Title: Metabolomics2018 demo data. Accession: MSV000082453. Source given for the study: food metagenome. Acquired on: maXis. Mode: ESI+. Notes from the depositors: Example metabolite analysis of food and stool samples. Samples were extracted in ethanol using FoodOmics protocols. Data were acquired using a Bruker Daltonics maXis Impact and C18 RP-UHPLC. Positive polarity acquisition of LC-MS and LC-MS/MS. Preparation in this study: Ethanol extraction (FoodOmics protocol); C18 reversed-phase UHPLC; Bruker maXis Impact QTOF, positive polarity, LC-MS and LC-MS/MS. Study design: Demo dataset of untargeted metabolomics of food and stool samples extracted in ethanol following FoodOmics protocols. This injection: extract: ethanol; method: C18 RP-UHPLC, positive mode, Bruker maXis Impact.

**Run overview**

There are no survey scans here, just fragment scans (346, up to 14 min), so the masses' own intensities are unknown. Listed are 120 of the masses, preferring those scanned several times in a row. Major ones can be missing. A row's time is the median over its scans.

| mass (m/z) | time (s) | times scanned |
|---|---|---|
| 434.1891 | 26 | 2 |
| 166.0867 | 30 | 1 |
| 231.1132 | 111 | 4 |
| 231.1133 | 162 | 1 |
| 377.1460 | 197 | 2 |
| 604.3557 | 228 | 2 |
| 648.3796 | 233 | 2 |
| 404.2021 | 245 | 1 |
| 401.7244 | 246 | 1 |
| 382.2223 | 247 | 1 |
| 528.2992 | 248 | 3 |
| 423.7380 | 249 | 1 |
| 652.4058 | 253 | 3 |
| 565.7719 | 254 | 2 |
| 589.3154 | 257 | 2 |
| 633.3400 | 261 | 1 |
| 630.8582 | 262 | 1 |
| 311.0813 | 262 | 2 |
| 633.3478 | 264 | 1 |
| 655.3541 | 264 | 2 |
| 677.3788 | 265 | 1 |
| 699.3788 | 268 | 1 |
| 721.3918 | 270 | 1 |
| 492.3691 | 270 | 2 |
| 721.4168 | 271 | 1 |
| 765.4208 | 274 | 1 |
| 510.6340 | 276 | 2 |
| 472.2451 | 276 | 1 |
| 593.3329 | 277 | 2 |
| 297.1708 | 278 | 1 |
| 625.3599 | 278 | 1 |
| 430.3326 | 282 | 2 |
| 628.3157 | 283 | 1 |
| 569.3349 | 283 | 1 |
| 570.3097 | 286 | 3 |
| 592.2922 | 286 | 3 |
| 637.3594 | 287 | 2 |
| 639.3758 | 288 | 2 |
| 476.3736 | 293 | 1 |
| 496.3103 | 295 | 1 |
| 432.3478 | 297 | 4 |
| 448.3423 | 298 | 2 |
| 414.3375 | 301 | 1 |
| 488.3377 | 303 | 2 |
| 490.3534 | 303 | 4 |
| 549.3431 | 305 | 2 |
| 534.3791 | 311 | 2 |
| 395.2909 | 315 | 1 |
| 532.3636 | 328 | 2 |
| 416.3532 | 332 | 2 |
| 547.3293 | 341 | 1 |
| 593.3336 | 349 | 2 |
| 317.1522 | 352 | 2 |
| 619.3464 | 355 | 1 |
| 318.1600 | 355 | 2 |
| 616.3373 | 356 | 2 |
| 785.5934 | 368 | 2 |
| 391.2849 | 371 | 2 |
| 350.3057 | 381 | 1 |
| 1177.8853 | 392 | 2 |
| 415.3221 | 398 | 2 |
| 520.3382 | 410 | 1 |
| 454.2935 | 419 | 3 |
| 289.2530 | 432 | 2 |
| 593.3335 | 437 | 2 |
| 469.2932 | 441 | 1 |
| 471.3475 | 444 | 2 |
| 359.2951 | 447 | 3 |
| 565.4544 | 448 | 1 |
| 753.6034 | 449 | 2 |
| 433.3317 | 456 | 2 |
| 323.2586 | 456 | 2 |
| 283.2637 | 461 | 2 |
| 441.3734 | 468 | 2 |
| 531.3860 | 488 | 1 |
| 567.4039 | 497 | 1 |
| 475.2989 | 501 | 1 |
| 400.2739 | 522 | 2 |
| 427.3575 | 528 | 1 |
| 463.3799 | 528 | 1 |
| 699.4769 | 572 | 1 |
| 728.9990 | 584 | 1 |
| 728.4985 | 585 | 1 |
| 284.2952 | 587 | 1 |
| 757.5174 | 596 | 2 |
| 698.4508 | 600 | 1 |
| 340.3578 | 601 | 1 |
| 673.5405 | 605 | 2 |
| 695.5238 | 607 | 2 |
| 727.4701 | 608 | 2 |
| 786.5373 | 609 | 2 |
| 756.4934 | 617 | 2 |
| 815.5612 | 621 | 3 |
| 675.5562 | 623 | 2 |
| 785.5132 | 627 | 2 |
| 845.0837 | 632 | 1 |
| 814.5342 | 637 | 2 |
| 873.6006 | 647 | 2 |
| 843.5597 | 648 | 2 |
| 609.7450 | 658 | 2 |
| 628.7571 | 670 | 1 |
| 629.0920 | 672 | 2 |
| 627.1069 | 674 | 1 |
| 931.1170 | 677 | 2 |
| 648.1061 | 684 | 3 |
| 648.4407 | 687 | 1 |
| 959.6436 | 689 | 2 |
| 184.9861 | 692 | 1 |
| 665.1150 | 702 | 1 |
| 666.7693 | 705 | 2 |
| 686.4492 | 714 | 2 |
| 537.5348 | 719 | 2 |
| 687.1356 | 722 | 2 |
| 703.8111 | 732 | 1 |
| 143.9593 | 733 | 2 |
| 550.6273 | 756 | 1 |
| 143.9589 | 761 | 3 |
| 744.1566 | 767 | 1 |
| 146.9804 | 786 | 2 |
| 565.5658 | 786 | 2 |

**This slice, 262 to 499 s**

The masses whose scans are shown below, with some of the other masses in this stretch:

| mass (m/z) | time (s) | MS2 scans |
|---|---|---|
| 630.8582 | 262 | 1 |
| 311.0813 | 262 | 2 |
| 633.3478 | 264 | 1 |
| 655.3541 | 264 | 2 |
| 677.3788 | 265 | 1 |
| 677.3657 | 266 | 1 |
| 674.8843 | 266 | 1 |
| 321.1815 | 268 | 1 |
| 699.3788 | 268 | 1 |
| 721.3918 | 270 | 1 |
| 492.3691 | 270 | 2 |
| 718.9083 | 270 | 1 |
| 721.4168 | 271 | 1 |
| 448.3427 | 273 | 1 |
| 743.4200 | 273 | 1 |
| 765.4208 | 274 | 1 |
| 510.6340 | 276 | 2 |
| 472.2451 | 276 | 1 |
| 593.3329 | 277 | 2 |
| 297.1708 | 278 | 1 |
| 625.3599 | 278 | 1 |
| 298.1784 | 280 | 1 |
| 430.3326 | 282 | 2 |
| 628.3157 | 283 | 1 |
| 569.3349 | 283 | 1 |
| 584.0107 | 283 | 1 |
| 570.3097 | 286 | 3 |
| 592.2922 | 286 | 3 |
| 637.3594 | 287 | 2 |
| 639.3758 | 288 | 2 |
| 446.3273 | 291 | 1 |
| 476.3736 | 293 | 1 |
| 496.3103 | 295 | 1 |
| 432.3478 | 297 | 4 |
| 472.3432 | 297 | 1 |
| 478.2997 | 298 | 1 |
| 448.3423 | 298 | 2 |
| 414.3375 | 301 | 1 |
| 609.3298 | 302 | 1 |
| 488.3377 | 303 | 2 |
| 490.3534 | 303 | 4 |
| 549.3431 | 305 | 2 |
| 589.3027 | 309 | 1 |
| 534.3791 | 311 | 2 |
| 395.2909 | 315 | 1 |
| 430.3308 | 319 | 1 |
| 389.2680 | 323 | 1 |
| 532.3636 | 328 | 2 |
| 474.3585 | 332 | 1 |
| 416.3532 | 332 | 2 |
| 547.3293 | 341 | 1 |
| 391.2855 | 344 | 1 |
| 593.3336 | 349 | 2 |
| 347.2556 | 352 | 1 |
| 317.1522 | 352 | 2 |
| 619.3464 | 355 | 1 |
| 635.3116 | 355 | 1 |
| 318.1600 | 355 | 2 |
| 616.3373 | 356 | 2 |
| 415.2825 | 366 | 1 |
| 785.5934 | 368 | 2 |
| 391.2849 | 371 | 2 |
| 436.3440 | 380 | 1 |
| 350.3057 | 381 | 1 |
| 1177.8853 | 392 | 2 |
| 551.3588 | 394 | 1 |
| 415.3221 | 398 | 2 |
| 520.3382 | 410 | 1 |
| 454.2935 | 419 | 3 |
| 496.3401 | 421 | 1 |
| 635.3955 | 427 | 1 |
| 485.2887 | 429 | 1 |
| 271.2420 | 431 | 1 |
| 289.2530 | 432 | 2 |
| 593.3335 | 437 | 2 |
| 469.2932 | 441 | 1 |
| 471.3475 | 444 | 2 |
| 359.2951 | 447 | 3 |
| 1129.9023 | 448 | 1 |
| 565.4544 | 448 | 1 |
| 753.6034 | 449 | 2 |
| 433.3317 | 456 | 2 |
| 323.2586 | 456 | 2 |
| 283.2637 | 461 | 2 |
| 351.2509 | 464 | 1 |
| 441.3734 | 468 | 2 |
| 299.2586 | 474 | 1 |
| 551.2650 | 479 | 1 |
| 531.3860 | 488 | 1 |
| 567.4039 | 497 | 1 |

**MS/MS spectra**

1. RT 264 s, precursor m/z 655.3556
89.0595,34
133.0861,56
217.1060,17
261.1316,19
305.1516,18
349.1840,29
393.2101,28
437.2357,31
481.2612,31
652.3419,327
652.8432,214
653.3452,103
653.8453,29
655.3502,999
By mass alone: 133.0861 C6H13O3+, 89.0595 C4H9O2+.

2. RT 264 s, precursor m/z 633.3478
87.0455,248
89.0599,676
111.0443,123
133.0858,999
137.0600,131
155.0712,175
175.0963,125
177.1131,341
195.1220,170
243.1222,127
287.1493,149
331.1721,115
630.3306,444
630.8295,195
By mass alone: 111.0443 C6H7O2+, 89.0599 C4H9O2+.

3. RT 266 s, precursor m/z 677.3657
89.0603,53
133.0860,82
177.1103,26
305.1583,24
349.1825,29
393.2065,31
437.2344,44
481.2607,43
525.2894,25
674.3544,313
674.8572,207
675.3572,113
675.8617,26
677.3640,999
By mass alone: 133.0860 C6H13O3+, 89.0603 C4H9O2+.

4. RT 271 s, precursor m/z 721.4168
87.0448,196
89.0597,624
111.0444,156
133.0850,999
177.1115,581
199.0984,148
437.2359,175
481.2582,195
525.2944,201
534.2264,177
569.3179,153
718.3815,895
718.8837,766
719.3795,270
By mass alone: 111.0444 C6H7O2+, 89.0597 C4H9O2+, 87.0448 C4H7O2+.

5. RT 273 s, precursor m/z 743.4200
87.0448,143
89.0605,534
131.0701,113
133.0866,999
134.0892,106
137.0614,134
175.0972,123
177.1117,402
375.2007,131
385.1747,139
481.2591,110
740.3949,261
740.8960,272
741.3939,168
By mass alone: 133.0866 C6H13O3+, 89.0605 C4H9O2+, 87.0448 C4H7O2+.

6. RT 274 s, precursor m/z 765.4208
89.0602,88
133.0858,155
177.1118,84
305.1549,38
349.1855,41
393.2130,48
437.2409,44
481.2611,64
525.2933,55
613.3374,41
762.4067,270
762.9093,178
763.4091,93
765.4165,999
By mass alone: 133.0858 C6H13O3+, 89.0602 C4H9O2+.

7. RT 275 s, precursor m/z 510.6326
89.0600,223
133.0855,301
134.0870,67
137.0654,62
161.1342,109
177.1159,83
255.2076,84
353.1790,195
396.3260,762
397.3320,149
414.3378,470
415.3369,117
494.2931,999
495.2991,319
By mass alone: 89.0600 C4H9O2+.

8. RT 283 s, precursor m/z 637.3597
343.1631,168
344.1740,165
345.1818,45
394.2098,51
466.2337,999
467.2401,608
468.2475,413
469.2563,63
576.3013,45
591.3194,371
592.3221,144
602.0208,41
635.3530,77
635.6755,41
Losses from the precursor: C2H6O to 591.3194. Best ion formula, uncertain: C35H49N4O7+.

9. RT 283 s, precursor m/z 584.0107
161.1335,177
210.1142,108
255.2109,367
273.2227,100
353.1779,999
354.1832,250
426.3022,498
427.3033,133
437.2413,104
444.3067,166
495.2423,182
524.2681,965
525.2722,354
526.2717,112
Unknown.

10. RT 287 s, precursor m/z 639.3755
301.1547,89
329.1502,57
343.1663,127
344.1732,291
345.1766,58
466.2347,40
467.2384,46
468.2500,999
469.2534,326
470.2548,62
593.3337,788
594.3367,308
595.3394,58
C35H51N4O7+; most likely C35H50N4O7 as [M+H]+. No structure assigned.

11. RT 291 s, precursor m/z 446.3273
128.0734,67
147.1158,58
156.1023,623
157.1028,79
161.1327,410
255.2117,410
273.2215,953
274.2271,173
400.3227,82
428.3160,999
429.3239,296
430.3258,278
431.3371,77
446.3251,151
Ion formula C27H44NO4+; adduct and structure open.

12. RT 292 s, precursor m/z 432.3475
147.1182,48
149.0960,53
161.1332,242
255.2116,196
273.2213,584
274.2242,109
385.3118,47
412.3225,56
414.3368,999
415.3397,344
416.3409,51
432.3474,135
C27H46NO3+; most likely C27H45NO3 as [M+H]+. No structure assigned.
Structure candidates for C27H45NO3 [M+H]+, most likely first: CC1CNC2(OC3CC4C5CCC6CC(O)CCC6(C)C5CCC4(C)C3C2C)C(O)C1: 0.09; CC1CNC2C(C)C3C(CC4C5CCC6CC(O)CCC6(C)C5CCC43C)OC2(O)C1: 0.04; CC1CNC2(CC1O)OC1CC3C4CCC5CC(O)CCC5(C)C4CCC3(C)C1C2C: 0.04; other: 0.83

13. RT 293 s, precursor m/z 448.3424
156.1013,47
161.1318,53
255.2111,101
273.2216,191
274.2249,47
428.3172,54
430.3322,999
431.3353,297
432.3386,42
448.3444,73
Ion formula C27H46NO4+; adduct and structure open.

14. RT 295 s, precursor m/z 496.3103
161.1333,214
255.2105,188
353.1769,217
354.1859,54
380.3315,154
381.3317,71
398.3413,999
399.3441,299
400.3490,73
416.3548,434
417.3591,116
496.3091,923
C27H46NO5S+; most likely C27H45NO5S as [M+H]+. No structure assigned.
Structure candidates for C27H45NO5S [M+H]+, most likely first: CC1CCC2(NC1)OC1CC3C4CCC5CC(OS(=O)(=O)O)CCC5(C)C4CCC3(C)C1C2C (in silico): 0.19; other: 0.81

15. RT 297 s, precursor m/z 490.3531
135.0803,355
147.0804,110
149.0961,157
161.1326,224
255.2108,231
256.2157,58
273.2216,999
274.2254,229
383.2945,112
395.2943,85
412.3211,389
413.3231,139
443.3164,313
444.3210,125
C29H48NO5+; most likely C29H47NO5 as [M+H]+. No structure assigned.
Structure candidates for C29H47NO5 [M+H]+, most likely first: CC(=O)OC1CC(CO)CNC12OC1CC3C4CCC5CC(O)CCC5(C)C4CCC3(C)C1C2C (in silico): 0.10; other: 0.90

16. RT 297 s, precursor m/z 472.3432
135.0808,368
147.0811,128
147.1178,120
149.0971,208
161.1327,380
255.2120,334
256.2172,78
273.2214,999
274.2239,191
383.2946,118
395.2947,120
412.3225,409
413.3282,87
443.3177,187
Ion formula C29H46NO4+; adduct and structure open.

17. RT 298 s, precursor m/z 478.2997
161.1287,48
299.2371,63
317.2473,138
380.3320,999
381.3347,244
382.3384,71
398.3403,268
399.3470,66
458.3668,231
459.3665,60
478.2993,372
Best ion formula, uncertain: C27H44NO4S+. Class: Steroids and steroid derivatives.

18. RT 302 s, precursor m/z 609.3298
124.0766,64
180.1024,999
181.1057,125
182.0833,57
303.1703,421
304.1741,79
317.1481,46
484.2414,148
C33H45N4O7+; most likely C33H44N4O7 as [M+H]+. No structure assigned. Class: Tetrapyrroles and derivatives.

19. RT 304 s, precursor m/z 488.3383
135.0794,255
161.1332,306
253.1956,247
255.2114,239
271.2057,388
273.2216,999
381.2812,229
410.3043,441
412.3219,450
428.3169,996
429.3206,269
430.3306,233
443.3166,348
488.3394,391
Losses from the precursor: CH3NO to 443.3166, C2H4O2 to 428.3169. [M+H]+ of C29H45NO5; a weak lead is CC(=O)OC1CCC2(C)C(CCC3C2CCC2(C)C3CC3OC4(OCC(C)CC4=NO)C(C)C32)C1 or something close to it. Class: Steroids and steroid derivatives.
Structure candidates for C29H45NO5 [M+H]+, most likely first: CC(=O)OC1CCC2(C)C(CCC3C2CCC2(C)C3CC3OC4(OCC(C)CC4=NO)C(C)C32)C1: 0.35; CC(=O)OC1CCC2(C)C(CCC3C2CCC2(C)C3CC3OC4(CC(C)CO4)C(=NO)C(C)C32)C1: 0.12; other: 0.53

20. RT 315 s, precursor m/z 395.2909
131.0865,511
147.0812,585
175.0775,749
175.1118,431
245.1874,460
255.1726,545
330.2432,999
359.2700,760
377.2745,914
Ion formula C22H39N2O4+; adduct and structure open.

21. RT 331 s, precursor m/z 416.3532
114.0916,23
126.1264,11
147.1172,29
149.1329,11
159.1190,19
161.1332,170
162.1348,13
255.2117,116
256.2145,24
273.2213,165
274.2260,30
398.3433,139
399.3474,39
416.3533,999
Formula C27H45NO2, ion [M+H]+. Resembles Tomatidine (CC1CCC2(NC1)OC1CC3C4CCC5CC(O)CCC5(C)C4CCC3(C)C1C2C) but not peak for peak; possibly an isomer.

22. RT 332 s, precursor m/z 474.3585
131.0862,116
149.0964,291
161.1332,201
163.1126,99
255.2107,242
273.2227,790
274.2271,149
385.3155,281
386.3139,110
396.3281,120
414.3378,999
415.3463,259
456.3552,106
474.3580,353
Ion formula C29H48NO4+; adduct and structure open.

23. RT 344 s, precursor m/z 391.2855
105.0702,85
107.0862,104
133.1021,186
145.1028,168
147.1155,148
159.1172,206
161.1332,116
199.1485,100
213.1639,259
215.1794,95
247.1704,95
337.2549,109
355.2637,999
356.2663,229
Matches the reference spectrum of cholic acid. Formula C24H40O5, ion [M+H-H2O]+, structure C1CC2C3C(O)CC4CC(O)CCC4(C)C3CC(O)C2(C)C1C(C)CCC(=O)O. Alternative with the same formula: 1beta,3alpha,7alpha-Trihydroxy-5beta-cholan-24-oic Acid (CC(CCC(=O)O)C1CCC2C3C(O)CC4CC(O)CC(O)C4(C)C3CCC12C).

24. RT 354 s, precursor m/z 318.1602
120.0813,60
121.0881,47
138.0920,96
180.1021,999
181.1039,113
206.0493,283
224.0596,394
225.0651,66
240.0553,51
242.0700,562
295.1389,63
By mass alone: 138.0920 C8H12NO+, 120.0813 C8H10N+.

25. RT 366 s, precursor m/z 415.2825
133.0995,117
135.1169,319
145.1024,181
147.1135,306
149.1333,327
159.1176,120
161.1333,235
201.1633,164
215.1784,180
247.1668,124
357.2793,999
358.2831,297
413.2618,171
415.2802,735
[M+Na]+ of C24H40O4: Deoxycholic acid, CC(CCC(=O)O)C1CCC2C3CCC4CC(O)CCC4(C)C3CC(O)C12C, or an isomer much like it.
Structure candidates for C24H40O4 [M+Na]+, most likely first: Deoxycholic acid, CC(CCC(=O)O)C1CCC2C3CCC4CC(O)CCC4(C)C3CC(O)C12C: 0.44; CC(CCC(=O)O)C1CCC2C3CCC4CC(O)CCC4(C)C3C(O)CC12C: 0.06; ChenoDeoxyCholic acid, CC(CCC(=O)O)C1CCC2C3C(O)CC4CC(O)CCC4(C)C3CCC12C: 0.05; CC(CCC(=O)O)C1CC(O)C2C3CCC4CC(O)CCC4(C)C3CCC12C: 0.03; Avideoxycholic acid, CC(CCC(=O)O)C1C(O)CC2C3CCC4CC(O)CCC4(C)C3CCC21C: 0.03; other: 0.39

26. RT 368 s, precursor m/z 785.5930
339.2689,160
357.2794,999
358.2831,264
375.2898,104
Comes out with scan 25, and the two masses fit one molecule, C24H40O4, as [M+Na]+ there and [2M+H]+ here. The ion is then C48H81O8+.

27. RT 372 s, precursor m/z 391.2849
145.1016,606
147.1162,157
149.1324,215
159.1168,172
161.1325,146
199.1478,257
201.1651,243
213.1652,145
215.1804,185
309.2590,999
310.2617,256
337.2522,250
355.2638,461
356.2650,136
[M+H]+ of 12-Ketolithocholic acid (C24H38O4); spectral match. CC12C(=O)CC3C(CCC4CC(O)CCC43C)C1CCC2C(C)CCC(=O)O

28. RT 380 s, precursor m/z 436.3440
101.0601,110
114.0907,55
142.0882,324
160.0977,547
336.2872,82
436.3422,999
Best ion formula, uncertain: C26H46NO4+. This scan alone may not settle the call.

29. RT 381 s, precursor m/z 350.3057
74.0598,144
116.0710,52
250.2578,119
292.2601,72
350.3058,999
Ion formula C22H40NO2+; adduct and structure open.

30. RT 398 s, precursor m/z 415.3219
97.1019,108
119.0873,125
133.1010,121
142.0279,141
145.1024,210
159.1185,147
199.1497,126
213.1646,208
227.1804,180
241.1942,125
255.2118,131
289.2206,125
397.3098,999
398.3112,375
trihydroxycholestanoic acid, C27H46O5, [M+H-2H2O]+, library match (level 2). SMILES CC(CCCC(C)C1CCC2C3C(O)CC4CC(O)CCC4(C)C3CC(O)C12C)C(=O)O No standard was run, so an isomer is possible.

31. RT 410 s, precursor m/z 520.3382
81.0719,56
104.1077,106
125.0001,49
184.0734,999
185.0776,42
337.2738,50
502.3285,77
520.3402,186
Lipid: LPC 18:2 (C26H50NO7P, [M+H]+).

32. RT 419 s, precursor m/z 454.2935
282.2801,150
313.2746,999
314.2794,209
Fragments are those of a lysophosphatidylethanolamine. Mass fits LPE 16:0, C21H44NO7P, as [M+H]+. Branching and the place of the chain on the backbone are not determined.

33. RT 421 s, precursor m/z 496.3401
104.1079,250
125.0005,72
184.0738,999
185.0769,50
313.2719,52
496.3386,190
[M+H]+ of LPC 16:0, C24H50NO7P (rule-based lipid annotation).

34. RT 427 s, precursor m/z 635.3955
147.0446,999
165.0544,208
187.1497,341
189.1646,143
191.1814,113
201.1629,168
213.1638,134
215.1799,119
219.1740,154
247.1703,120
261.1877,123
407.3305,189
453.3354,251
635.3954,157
C39H55O7+; most likely C39H54O7 as [M+H]+. No structure assigned.
Structure candidates for C39H54O7 [M+H]+, most likely first: 3-O-Coumaroylarjunolic acid, CC1(C)CCC2(C(=O)O)CCC3(C)C(=CCC4C5(C)CC(O)C(OC(=O)C=Cc6ccc(O)cc6)C(C)(CO)C5CCC43C)C2C1: 0.07; 3-O-trans-p-coumaroyltormentic acid, CC1CCC2(C(=O)O)CCC3(C)C(=CCC4C5(C)CC(O)C(OC(=O)C=Cc6ccc(O)cc6)C(C)(C)C5CCC43C)C2C1(C)O: 0.05; 3-O-Coumaroylasiatic acid, CC1CCC2(C(=O)O)CCC3(C)C(=CCC4C5(C)CC(O)C(OC(=O)C=Cc6ccc(O)cc6)C(C)(CO)C5CCC43C)C2C1C: 0.04; CC1(C)CCC2(C(=O)O)CCC3(C)C(=CCC4C5(C)CC(O)C(O)C(C)(COC(=O)C=Cc6ccc(O)cc6)C5CCC43C)C2C1: 0.04; other: 0.80

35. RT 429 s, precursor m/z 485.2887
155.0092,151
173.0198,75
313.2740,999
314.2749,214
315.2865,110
Tentatively the lipid LPG 16:0 (C22H45O9P, [M+H]+).

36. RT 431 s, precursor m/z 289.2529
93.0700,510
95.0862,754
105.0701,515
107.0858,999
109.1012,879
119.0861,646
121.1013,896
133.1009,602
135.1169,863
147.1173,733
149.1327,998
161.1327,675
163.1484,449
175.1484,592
Ion formula C20H33O+; adduct and structure open.

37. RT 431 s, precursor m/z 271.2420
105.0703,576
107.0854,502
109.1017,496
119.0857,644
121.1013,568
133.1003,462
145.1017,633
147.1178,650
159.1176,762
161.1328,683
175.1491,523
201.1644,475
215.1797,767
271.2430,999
Ion formula C20H31+; adduct and structure open.

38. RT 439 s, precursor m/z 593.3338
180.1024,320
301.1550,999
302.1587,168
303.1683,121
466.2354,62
C33H45N4O6+; most likely C33H44N4O6 as [M+H]+. No structure assigned. Class: Tetrapyrroles and derivatives.
Structure candidates for C33H44N4O6 [M+H]+, most likely first: Urobilinogen, CCC1=C(C)C(Cc2[nH]c(Cc3[nH]c(CC4NC(=O)C(C)=C4CC)c(C)c3CCC(=O)O)c(CCC(=O)O)c2C)NC1=O: 0.45; other: 0.55

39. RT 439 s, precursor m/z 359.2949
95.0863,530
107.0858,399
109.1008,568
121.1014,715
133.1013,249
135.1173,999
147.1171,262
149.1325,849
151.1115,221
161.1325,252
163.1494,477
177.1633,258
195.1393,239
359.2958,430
Level 2: Lithocholic acid | C24H40O3 | [M+H-H2O]+ | CC(CCC(=O)O)C1CCC2C3CCC4CC(O)CCC4(C)C3CCC12C

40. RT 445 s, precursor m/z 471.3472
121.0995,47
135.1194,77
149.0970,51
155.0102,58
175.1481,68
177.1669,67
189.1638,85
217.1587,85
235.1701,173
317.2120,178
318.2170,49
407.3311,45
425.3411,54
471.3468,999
Losses from the precursor: CH2O2 to 425.3411, CH2O2 + H2O to 407.3311. Likely enoxolone, CC1(C(=O)O)CCC2(C)CCC3(C)C(=CC(=O)C4C5(C)CCC(O)C(C)(C)C5CCC43C)C2C1 (C30H46O4, [M+H]+).
Structure candidates for C30H46O4 [M+H]+, most likely first: enoxolone, CC1(C(=O)O)CCC2(C)CCC3(C)C(=CC(=O)C4C5(C)CCC(O)C(C)(C)C5CCC43C)C2C1: 0.84; other: 0.16

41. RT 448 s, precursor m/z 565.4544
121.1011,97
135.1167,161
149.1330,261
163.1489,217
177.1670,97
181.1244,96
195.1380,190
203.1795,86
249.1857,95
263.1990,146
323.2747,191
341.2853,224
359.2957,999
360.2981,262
By mass alone: 163.1489 C12H19+, 149.1330 C11H17+, 135.1167 C10H15+, 121.1011 C9H13+.

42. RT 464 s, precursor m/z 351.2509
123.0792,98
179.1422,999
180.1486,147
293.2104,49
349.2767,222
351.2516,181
Ion formula C19H36NaO4+; adduct and structure open. This ion alone may not settle the call.

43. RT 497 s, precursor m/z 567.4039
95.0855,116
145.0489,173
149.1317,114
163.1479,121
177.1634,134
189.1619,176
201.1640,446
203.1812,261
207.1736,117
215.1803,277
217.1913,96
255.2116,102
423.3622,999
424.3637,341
Best ion formula, uncertain: C36H55O5+. This spectrum alone may not be enough to confirm it.

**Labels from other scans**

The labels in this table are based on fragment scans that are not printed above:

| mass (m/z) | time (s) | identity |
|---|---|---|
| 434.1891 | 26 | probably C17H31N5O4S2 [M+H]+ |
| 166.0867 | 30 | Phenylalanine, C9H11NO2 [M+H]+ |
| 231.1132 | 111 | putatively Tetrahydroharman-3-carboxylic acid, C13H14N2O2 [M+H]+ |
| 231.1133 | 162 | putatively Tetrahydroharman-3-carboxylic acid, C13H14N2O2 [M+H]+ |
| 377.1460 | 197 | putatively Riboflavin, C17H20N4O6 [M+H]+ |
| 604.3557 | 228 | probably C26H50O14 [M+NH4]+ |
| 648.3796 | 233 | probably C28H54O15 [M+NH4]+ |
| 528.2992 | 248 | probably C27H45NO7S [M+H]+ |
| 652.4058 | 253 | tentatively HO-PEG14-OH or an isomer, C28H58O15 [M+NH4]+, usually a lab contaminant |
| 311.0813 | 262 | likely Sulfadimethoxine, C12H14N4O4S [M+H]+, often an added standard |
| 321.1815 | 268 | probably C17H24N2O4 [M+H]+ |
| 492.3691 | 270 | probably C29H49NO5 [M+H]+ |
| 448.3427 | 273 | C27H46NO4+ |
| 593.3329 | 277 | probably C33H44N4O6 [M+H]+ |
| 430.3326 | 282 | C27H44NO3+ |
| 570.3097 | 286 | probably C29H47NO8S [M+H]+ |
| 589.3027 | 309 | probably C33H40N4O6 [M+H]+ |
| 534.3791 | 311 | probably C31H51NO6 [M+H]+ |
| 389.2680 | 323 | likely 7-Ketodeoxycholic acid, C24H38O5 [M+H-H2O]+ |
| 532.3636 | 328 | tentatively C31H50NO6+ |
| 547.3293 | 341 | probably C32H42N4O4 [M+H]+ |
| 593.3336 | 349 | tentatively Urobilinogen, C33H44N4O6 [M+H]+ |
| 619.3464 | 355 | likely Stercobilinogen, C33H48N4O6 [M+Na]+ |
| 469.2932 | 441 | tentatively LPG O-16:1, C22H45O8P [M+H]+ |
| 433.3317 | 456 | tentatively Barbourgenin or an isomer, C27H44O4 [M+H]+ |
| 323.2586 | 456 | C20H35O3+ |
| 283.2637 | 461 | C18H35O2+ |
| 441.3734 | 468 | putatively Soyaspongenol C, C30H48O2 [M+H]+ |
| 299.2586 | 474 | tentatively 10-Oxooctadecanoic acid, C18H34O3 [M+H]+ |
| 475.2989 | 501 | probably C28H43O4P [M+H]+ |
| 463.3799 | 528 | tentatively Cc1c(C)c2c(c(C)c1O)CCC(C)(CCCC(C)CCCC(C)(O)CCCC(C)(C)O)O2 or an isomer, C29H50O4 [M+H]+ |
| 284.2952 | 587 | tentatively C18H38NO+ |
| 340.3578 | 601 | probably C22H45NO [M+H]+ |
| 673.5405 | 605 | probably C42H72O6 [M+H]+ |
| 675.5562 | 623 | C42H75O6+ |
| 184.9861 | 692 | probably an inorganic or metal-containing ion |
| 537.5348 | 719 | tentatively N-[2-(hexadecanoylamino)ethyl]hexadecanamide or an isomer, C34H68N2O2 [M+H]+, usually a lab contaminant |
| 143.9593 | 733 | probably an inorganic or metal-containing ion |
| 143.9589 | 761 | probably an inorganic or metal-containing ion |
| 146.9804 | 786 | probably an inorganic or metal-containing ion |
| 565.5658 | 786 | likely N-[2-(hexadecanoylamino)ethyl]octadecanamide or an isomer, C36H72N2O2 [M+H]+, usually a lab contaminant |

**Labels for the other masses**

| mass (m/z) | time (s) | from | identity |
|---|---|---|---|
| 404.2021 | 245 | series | probably an ethoxylated polymer, one of a series with steps of C2H4O |
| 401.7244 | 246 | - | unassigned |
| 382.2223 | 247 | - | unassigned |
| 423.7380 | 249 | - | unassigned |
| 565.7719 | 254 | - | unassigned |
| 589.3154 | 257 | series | probably an ethoxylated polymer, one of a series with steps of C2H4O |
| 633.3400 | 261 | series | probably an ethoxylated polymer, one of a series with steps of C2H4O |
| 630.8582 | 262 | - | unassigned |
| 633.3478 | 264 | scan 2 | unassigned |
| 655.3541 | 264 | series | probably an ethoxylated polymer, one of a series with steps of C2H4O |
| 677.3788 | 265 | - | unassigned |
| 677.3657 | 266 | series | probably an ethoxylated polymer, one of a series with steps of C2H4O |
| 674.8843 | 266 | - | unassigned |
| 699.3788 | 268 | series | probably an ethoxylated polymer, one of a series with steps of C2H4O |
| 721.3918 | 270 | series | probably an ethoxylated polymer, one of a series with steps of C2H4O |
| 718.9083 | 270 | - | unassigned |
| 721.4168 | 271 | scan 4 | unassigned |
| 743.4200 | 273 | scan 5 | unassigned |
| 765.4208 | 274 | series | probably an ethoxylated polymer, one of a series with steps of C2H4O |
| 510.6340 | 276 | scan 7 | unassigned |
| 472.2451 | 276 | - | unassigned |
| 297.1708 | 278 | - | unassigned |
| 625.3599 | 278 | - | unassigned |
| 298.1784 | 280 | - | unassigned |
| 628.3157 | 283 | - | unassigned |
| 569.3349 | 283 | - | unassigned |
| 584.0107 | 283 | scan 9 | unassigned |
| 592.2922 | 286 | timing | probably [M+Na]+ of the molecule that gives 570.3097 (C29H47NO8S) |
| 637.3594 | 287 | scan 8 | tentatively C35H49N4O7+ |
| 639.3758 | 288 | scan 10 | probably C35H50N4O7 [M+H]+ |
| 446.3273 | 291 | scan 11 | C27H44NO4+ |
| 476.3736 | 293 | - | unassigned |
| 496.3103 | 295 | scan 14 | probably C27H45NO5S [M+H]+ |
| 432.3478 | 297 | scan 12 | probably C27H45NO3 [M+H]+ |
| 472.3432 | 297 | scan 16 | C29H46NO4+ |
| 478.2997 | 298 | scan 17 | tentatively C27H44NO4S+ |
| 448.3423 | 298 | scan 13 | C27H46NO4+ |
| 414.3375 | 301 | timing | probably [M+H-H2O]+ of the molecule that gives 432.3478 (C27H45NO3) |
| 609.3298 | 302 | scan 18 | probably C33H44N4O7 [M+H]+ |
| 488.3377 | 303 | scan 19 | tentatively CC(=O)OC1CCC2(C)C(CCC3C2CCC2(C)C3CC3OC4(OCC(C)CC4=NO)C(C)C32)C1 or an isomer, C29H45NO5 [M+H]+ |
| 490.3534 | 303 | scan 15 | probably C29H47NO5 [M+H]+ |
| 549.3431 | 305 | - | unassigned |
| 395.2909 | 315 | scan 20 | C22H39N2O4+ |
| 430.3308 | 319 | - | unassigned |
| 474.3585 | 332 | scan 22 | C29H48NO4+ |
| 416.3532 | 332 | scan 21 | tentatively Tomatidine or an isomer, C27H45NO2 [M+H]+ |
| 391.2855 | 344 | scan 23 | putatively cholic acid or an isomer, C24H40O5 [M+H-H2O]+ |
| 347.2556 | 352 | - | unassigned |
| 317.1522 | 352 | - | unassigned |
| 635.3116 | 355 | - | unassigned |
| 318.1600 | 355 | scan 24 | unassigned |
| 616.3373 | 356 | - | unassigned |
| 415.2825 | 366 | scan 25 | Deoxycholic acid or an isomer, C24H40O4 [M+Na]+ |
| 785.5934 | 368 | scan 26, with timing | probably [2M+H]+ of the molecule that gives 415.2825 (Deoxycholic acid or an isomer) |
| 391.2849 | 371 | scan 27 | putatively 12-Ketolithocholic acid, C24H38O4 [M+H]+ |
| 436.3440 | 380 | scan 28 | tentatively C26H46NO4+ |
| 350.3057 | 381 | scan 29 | C22H40NO2+ |
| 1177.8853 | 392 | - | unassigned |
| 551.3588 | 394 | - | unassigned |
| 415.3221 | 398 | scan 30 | putatively trihydroxycholestanoic acid, C27H46O5 [M+H-2H2O]+ |
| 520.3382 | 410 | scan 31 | LPC 18:2, C26H50NO7P [M+H]+ |
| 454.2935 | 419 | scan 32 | LPE 16:0, C21H44NO7P [M+H]+ |
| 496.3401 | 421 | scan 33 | LPC 16:0, C24H50NO7P [M+H]+ |
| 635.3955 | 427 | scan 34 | probably C39H54O7 [M+H]+ |
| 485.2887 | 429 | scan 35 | tentatively LPG 16:0, C22H45O9P [M+H]+ |
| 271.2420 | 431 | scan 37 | C20H31+ |
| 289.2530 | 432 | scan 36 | C20H33O+ |
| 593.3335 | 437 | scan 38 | probably C33H44N4O6 [M+H]+ |
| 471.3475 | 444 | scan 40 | likely enoxolone, C30H46O4 [M+H]+ |
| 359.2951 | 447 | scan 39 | putatively Lithocholic acid, C24H40O3 [M+H-H2O]+ |
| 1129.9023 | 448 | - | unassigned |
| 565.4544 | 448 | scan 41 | unassigned |
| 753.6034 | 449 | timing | probably [2M+H]+ of the molecule that gives 359.2951 (putatively Lithocholic acid) |
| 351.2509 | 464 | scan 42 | probably C19H36NaO4+ |
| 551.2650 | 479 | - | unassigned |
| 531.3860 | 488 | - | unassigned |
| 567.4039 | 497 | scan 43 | tentatively C36H55O5+ |
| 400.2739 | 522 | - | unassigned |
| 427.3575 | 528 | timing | probably [M+H-2H2O]+ of the molecule that gives 463.3799 (C29H50O4) |
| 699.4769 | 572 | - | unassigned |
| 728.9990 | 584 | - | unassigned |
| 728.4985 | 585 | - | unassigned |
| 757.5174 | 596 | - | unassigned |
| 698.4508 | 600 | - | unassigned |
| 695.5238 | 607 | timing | probably [M+Na]+ of the molecule that gives 673.5405 (C42H72O6) |
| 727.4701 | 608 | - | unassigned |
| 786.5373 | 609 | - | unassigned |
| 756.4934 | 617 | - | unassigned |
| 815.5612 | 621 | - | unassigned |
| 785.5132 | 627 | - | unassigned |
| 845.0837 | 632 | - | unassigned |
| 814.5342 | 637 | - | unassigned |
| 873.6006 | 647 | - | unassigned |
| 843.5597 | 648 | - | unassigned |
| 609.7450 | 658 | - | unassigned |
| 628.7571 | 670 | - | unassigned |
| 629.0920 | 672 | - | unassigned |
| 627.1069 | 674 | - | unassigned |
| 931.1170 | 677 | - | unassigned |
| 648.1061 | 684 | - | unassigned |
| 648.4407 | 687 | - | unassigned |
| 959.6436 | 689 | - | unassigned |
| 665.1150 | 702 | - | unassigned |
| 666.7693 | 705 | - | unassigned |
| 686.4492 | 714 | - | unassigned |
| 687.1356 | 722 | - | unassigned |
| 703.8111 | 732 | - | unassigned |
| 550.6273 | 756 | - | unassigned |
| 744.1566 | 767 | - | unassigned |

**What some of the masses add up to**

- At 286 s, 2 masses probably come from one molecule, C29H47NO8S: 570.3097 [M+H]+ and 592.2922 [M+Na]+.
- At 297 s, 2 masses probably come from one molecule, C27H45NO3: 432.3478 [M+H]+ and 414.3375 [M+H-H2O]+.
- At 366 s, 2 masses probably come from one molecule, Deoxycholic acid or an isomer (C24H40O4): 415.2825 [M+Na]+ and 785.5934 [2M+H]+.
- At 447 s, 2 masses probably come from one molecule, putatively Lithocholic acid (C24H40O3): 359.2951 [M+H-H2O]+ and 753.6034 [2M+H]+.
- At 528 s, 2 masses probably come from one molecule, tentatively Cc1c(C)c2c(c(C)c1O)CCC(C)(CCCC(C)CCCC(C)(O)CCCC(C)(C)O)O2 or an isomer (C29H50O4): 463.3799 [M+H]+ and 427.3575 [M+H-2H2O]+.
- At 605 s, 2 masses probably come from one molecule, C42H72O6: 673.5405 [M+H]+ and 695.5238 [M+Na]+.